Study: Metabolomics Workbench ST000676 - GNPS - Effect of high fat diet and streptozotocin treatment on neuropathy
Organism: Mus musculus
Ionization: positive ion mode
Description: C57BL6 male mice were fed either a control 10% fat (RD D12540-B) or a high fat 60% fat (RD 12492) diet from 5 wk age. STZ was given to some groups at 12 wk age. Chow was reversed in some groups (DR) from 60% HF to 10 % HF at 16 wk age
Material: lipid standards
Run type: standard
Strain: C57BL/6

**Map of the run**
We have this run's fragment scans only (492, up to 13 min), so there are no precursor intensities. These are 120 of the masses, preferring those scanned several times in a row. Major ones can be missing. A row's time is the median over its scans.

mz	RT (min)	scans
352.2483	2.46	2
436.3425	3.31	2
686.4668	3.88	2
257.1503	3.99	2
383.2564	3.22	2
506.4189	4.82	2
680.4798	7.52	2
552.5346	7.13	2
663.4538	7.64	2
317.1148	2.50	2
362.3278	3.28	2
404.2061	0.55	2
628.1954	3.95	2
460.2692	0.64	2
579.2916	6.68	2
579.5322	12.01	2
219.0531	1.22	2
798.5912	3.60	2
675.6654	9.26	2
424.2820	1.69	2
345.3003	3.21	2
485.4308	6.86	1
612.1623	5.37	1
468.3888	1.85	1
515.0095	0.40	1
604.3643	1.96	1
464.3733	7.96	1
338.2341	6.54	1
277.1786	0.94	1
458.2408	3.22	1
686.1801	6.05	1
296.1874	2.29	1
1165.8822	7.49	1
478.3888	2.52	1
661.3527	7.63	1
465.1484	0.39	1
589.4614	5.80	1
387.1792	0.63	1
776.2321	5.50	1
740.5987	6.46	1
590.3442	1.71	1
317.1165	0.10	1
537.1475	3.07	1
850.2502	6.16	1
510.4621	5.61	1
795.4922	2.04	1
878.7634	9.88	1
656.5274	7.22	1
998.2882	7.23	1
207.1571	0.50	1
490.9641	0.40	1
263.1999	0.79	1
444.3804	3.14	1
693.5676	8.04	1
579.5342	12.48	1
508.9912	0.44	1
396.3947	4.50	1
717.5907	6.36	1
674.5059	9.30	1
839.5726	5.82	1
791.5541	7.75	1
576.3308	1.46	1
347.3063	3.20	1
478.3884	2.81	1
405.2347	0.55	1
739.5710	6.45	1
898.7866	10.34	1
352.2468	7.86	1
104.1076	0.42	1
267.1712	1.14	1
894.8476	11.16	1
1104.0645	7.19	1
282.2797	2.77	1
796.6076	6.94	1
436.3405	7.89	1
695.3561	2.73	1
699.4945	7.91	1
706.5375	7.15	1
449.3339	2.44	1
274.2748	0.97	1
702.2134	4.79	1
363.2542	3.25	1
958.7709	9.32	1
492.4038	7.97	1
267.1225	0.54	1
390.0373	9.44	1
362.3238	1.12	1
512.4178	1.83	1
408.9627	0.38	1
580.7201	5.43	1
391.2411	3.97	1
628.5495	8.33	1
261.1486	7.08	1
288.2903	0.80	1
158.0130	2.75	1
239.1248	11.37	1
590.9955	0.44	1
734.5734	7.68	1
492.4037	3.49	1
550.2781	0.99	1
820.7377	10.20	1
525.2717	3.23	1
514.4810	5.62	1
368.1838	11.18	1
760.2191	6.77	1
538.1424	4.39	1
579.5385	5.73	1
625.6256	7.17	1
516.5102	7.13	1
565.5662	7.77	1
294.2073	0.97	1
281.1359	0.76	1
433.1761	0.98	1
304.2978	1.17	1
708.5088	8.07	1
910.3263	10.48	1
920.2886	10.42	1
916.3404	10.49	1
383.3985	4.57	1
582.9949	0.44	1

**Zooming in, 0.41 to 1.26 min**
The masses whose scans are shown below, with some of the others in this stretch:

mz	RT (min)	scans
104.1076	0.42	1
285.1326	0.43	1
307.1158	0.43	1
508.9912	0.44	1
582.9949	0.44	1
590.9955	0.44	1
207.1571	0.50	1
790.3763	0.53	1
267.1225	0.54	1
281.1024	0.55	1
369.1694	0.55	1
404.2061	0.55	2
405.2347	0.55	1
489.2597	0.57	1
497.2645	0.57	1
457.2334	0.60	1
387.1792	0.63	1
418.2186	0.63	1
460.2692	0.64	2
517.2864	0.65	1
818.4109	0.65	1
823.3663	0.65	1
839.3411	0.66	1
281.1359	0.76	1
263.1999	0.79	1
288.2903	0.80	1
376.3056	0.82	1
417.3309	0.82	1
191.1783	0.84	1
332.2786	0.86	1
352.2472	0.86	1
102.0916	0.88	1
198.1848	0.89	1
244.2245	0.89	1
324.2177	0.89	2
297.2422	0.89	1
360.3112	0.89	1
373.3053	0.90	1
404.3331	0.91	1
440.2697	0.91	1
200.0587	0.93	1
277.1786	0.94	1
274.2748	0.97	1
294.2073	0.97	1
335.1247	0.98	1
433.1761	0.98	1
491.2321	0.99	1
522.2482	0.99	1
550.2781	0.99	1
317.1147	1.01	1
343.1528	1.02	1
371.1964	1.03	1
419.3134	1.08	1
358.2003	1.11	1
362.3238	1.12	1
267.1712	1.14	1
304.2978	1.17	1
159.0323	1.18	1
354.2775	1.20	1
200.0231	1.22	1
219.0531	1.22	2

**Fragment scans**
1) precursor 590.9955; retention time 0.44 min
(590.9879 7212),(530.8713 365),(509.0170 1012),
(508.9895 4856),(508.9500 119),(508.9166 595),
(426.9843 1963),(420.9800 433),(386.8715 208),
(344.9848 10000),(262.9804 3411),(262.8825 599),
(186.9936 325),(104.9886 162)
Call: Reads as inorganic or metal-containing ion. Estimated probability 0.80.

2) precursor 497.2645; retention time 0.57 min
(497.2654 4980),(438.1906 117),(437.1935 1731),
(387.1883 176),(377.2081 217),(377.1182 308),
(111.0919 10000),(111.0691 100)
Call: Small ions: 111.0919 C6H11N2+. Tentative formulas, best first: C28H37N2O6+ 0.21.

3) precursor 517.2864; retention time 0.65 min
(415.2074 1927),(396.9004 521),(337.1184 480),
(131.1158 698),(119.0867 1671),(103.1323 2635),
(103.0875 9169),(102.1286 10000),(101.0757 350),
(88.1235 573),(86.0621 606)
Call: Small ions: 119.0867 C9H11+, 103.0875 C4H11N2O+, 102.1286 C6H16N+.

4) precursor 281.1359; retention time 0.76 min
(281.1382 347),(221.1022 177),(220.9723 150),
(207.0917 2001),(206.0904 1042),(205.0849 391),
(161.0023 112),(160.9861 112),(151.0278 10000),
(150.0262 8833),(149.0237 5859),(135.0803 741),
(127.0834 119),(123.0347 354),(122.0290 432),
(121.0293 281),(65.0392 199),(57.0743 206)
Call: Best ion formula, uncertain: C15H21O5+. Much of the strong signal is not assigned to this ion.

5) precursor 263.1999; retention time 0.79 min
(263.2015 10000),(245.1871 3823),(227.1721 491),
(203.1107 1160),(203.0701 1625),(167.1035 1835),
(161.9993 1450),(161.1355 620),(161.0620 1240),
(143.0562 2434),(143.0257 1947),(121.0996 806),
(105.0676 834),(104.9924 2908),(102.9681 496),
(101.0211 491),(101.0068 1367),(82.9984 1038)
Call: Best ion formula, uncertain: C17H27O2+. A better scan would help confirm this.

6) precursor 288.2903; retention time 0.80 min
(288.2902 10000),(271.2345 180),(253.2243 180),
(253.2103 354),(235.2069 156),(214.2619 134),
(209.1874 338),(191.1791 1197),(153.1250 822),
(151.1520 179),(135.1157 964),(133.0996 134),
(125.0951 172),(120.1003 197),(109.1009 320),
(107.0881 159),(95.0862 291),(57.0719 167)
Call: Best ion formula, uncertain: C17H38NO2+. The call may need more than this one scan.

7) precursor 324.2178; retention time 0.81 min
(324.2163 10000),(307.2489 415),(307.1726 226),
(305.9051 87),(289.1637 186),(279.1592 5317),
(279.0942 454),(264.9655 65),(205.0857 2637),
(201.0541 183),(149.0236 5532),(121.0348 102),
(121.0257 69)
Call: Ion formula C18H30NO4+; adduct and structure open. A better scan would help confirm this. Estimated probability 0.95.
Fragment ions: 324.2163 C18H30NO4+ precursor; 279.1592 C16H23O4+; 149.0236 C8H5O3+

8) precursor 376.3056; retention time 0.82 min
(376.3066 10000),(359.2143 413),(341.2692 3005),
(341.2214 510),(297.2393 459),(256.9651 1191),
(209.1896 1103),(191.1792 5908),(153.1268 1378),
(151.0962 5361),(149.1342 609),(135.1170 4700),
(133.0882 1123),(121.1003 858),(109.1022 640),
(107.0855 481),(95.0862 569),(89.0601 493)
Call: Best ion formula, uncertain: C20H42NO5+. Estimated probability 0.75.
Fragment ions: 376.3066 C20H42NO5+ precursor; 341.2692 C20H37O4+; 191.1792 C14H23+; 153.1268 C10H17O+; 151.0962 C6H15O4+; 135.1170 C10H15+; 121.1003 C9H13+; 109.1022 C8H13+; 107.0855 C8H11+; 95.0862 C7H11+

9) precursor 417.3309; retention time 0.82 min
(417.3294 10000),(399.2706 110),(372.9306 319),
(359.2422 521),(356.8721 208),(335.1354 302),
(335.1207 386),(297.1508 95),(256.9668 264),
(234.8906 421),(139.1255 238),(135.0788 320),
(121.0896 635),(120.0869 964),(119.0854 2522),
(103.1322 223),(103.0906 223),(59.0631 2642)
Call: Best ion formula, uncertain: C22H45N2O5+. This ion alone may not settle the call.

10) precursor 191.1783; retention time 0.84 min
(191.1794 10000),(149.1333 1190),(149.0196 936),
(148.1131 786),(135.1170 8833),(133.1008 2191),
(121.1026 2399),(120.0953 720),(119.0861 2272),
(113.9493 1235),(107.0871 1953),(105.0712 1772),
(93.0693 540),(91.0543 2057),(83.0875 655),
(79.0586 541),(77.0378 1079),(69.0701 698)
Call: Ion formula C14H23+; adduct and structure open. A better scan would help confirm this. Estimated probability 0.97.
Fragment ions: 191.1794 C14H23+ precursor; 149.1333 C11H17+; 135.1170 C10H15+; 133.1008 C10H13+; 119.0861 C9H11+; 93.0693 C7H9+; 91.0543 C7H7+; 77.0378 C6H5+; 69.0701 C5H9+

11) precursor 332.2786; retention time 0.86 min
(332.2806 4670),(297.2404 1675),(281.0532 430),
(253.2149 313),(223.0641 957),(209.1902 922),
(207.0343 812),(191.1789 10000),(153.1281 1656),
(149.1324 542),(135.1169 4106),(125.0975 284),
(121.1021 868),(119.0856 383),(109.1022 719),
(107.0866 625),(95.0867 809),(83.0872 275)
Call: C18H38NO4+; most likely C18H34O4 as [M+NH4]+. No structure assigned.

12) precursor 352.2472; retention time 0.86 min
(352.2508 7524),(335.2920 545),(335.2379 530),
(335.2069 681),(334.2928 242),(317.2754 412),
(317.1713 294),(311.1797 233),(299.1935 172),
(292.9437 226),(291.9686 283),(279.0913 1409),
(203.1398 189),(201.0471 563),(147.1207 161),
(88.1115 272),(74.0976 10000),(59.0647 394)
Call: Best ion formula, uncertain: C20H34NO4+. The call may need more than this one scan.

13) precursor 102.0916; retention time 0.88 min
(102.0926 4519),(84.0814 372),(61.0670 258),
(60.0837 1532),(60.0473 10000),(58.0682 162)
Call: Best ion formula, uncertain: C5H12NO+. Much of the strong signal is not assigned to this ion.

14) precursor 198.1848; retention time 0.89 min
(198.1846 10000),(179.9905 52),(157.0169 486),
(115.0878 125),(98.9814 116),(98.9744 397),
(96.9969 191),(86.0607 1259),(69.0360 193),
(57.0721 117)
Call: C12H24NO+; most likely C12H23NO as [M+H]+. No structure assigned.

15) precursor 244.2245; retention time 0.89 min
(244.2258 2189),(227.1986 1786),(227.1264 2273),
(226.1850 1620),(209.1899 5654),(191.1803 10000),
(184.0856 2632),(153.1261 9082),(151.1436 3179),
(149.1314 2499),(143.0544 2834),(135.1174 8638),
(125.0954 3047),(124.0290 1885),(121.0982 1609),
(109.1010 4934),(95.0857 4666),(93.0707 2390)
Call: Ion formula C14H30NO2+; adduct and structure open.

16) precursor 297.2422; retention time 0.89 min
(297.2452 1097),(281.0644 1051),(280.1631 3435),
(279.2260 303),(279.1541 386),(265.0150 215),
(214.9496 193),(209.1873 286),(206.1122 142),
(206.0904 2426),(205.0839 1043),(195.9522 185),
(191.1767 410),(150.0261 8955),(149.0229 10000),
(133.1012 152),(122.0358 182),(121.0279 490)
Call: Best ion formula, uncertain: C18H33O3+. This ion alone may not settle the call. Much of the strong signal is not assigned to this ion.

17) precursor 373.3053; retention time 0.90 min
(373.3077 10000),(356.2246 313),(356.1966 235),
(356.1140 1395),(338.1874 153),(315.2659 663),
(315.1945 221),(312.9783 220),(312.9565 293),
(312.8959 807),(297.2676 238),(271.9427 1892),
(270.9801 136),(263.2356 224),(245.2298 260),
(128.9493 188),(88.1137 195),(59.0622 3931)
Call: Best ion formula, uncertain: C20H41N2O4+. This ion alone may not settle the call.

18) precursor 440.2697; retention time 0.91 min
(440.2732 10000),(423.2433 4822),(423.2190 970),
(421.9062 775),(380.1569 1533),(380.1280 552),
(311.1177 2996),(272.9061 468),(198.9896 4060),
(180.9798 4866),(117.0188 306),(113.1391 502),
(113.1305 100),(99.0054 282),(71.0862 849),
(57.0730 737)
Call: Mass differences fit NH3 to 423.2433. Small ions: 71.0862 C5H11+. Tentative formulas, best first: C20H42NO7S+ 0.21. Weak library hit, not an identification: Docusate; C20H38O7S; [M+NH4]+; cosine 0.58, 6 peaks.

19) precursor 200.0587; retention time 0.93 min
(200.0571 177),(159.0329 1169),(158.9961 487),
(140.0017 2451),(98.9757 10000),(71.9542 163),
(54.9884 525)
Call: Reads as calcium adduct ion (CaC7H14NO3+). Estimated probability 0.58.

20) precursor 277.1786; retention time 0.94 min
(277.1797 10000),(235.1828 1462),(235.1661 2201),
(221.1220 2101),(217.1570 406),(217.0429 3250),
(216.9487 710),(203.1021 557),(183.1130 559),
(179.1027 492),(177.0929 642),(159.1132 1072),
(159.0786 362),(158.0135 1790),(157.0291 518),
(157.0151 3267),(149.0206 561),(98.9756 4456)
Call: Best ion formula, uncertain: C17H25O3+. A better scan would help confirm this. Much of the strong signal is not assigned to this ion.

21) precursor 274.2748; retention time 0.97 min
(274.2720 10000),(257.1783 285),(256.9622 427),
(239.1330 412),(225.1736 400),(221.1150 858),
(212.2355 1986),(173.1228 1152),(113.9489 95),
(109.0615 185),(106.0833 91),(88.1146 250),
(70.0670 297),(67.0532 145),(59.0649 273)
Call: Best ion formula, uncertain: C16H36NO2+. A better scan would help confirm this.

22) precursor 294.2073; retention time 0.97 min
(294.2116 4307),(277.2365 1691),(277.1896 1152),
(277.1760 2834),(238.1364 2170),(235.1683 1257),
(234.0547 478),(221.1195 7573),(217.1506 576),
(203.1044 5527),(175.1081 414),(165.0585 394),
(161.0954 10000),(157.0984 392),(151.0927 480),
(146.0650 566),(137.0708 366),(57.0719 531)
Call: Best ion formula, uncertain: C17H28NO3+. A better scan would help confirm this. Much of the strong signal is not assigned to this ion.

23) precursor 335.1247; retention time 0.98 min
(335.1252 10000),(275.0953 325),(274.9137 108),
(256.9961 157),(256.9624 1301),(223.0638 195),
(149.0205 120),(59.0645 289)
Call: Ion formula C19H20NaO4+; adduct and structure open. This ion alone may not settle the call.

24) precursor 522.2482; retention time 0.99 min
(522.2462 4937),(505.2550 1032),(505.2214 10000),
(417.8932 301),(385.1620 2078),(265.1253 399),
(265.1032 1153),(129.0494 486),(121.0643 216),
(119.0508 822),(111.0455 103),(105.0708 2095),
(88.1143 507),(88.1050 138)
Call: Mass differences fit NH3 to 505.2214. Small ions: 105.0708 C8H9+. Tentative formulas, best first: C28H35F3NO5+ 0.20.

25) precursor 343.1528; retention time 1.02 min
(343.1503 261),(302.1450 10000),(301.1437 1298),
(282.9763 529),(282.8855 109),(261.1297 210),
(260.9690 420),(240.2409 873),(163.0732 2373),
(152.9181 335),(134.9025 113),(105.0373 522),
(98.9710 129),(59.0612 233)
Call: Ion formula C20H23O5+; adduct and structure open. A better scan would help confirm this. Much of the strong signal is not assigned to this ion.

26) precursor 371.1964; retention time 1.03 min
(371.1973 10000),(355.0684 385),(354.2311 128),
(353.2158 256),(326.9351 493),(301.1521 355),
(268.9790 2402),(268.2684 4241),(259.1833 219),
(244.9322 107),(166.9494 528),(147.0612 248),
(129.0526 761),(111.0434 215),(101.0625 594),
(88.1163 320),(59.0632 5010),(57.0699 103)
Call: Best ion formula, uncertain: C21H27N2O4+. This ion alone may not settle the call.

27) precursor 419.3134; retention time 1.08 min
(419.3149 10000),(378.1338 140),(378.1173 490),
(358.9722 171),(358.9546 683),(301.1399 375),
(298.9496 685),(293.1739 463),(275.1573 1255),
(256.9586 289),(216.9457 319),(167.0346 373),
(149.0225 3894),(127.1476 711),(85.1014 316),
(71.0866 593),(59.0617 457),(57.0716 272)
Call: Ion formula C26H43O4+; adduct and structure open. A better scan would help confirm this. Estimated probability 0.93.
Structure candidates for C26H42O4 [M+H]+, most likely first: 2-(15-methylheptadecoxycarbonyl)benzoic acid, CCC(C)CCCCCCCCCCCCCCOC(=O)c1ccccc1C(=O)O 8%; Diisononyl phthalate, CC(C)CCCCCCOC(=O)c1ccccc1C(=O)OCCCCCCC(C)C 7%; 2-(16-methylheptadecoxycarbonyl)benzoic acid, CC(C)CCCCCCCCCCCCCCCOC(=O)c1ccccc1C(=O)O 6%; bis(4,6-dimethylheptyl) benzene-1,2-dicarboxylate, CC(C)CC(C)CCCOC(=O)c1ccccc1C(=O)OCCCC(C)CC(C)C 5%; bis(4,5-dimethylheptyl) benzene-1,2-dicarboxylate, CCC(C)C(C)CCCOC(=O)c1ccccc1C(=O)OCCCC(C)C(C)CC 4%; none of these 70%
Fragment ions: 419.3149 C26H43O4+ precursor; 293.1739 C17H25O4+; 167.0346 C8H7O4+; 149.0225 C8H5O3+; 127.1476 C9H19+; 85.1014 C6H13+; 71.0866 C5H11+

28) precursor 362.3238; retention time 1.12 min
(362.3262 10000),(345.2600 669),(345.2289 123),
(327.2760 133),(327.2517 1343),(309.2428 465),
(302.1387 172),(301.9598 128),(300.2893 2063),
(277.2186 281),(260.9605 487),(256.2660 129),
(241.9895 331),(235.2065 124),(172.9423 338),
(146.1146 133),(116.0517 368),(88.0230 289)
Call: Tentatively CCCCCCCCCCCCN(CCOCCO)CCOCCO or a related isomer (C20H43NO4, [M+H]+).

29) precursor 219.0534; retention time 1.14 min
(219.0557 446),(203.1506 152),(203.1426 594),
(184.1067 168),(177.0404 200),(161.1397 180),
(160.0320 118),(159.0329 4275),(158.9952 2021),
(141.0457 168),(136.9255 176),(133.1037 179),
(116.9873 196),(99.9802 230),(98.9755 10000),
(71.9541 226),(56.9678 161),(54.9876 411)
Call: Reads as metal adduct ion. Estimated probability 0.60.

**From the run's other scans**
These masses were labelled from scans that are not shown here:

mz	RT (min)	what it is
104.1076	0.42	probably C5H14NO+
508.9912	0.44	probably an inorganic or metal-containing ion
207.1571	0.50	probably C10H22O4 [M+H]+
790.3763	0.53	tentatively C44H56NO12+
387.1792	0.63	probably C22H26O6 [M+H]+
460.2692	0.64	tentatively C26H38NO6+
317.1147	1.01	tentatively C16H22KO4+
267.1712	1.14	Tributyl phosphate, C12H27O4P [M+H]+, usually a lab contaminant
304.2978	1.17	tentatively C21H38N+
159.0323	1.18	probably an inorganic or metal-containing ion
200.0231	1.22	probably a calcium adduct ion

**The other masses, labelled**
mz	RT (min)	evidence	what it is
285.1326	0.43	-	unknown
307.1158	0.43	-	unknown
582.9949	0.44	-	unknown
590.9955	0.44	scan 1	probably an inorganic or metal-containing ion
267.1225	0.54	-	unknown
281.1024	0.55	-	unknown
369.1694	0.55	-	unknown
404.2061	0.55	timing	probably [M+NH4]+ of the molecule that gives 387.1792 (C22H26O6)
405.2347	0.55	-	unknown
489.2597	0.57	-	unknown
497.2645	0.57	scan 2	unknown
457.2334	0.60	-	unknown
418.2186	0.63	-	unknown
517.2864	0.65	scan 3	unknown
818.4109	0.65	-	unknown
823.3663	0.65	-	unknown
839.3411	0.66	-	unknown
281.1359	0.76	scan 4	tentatively C15H21O5+ (the spectrum may be mixed)
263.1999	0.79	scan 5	tentatively C17H27O2+
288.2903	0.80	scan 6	tentatively C17H38NO2+
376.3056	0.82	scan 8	tentatively C20H42NO5+
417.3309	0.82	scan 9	tentatively C22H45N2O5+
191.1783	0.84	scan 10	probably C14H23+
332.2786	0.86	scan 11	probably C18H34O4 [M+NH4]+
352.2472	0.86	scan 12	tentatively C20H34NO4+
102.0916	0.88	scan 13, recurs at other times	tentatively C5H12NO+ (the spectrum may be mixed) (perhaps background, or a peak's tail)
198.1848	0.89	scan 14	probably C12H23NO [M+H]+
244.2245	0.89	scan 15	probably C14H30NO2+
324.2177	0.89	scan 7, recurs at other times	probably C18H30NO4+ (perhaps background, or a peak's tail)
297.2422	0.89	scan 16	tentatively C18H33O3+ (the spectrum may be mixed)
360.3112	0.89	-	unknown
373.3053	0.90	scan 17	tentatively C20H41N2O4+
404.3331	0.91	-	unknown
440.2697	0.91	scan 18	unknown
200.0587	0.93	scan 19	probably a calcium adduct ion
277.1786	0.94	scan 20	tentatively C17H25O3+ (the spectrum may be mixed)
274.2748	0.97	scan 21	tentatively C16H36NO2+
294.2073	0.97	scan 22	tentatively C17H28NO3+ (the spectrum may be mixed)
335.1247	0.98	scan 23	probably C19H20NaO4+
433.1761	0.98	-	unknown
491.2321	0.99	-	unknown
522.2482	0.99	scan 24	unknown
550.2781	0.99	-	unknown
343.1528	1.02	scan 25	probably C20H23O5+ (the spectrum may be mixed)
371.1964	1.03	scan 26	tentatively C21H27N2O4+
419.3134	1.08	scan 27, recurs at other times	probably C26H43O4+ (perhaps background, or a peak's tail)
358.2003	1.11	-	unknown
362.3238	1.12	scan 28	tentatively CCCCCCCCCCCCN(CCOCCO)CCOCCO or an isomer, C20H43NO4 [M+H]+, usually a lab contaminant
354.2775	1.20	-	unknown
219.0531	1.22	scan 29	probably a metal adduct ion

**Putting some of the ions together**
- At 0.63 min, 2 masses probably come from one molecule, C22H26O6: 387.1792 [M+H]+ and 404.2061 [M+NH4]+.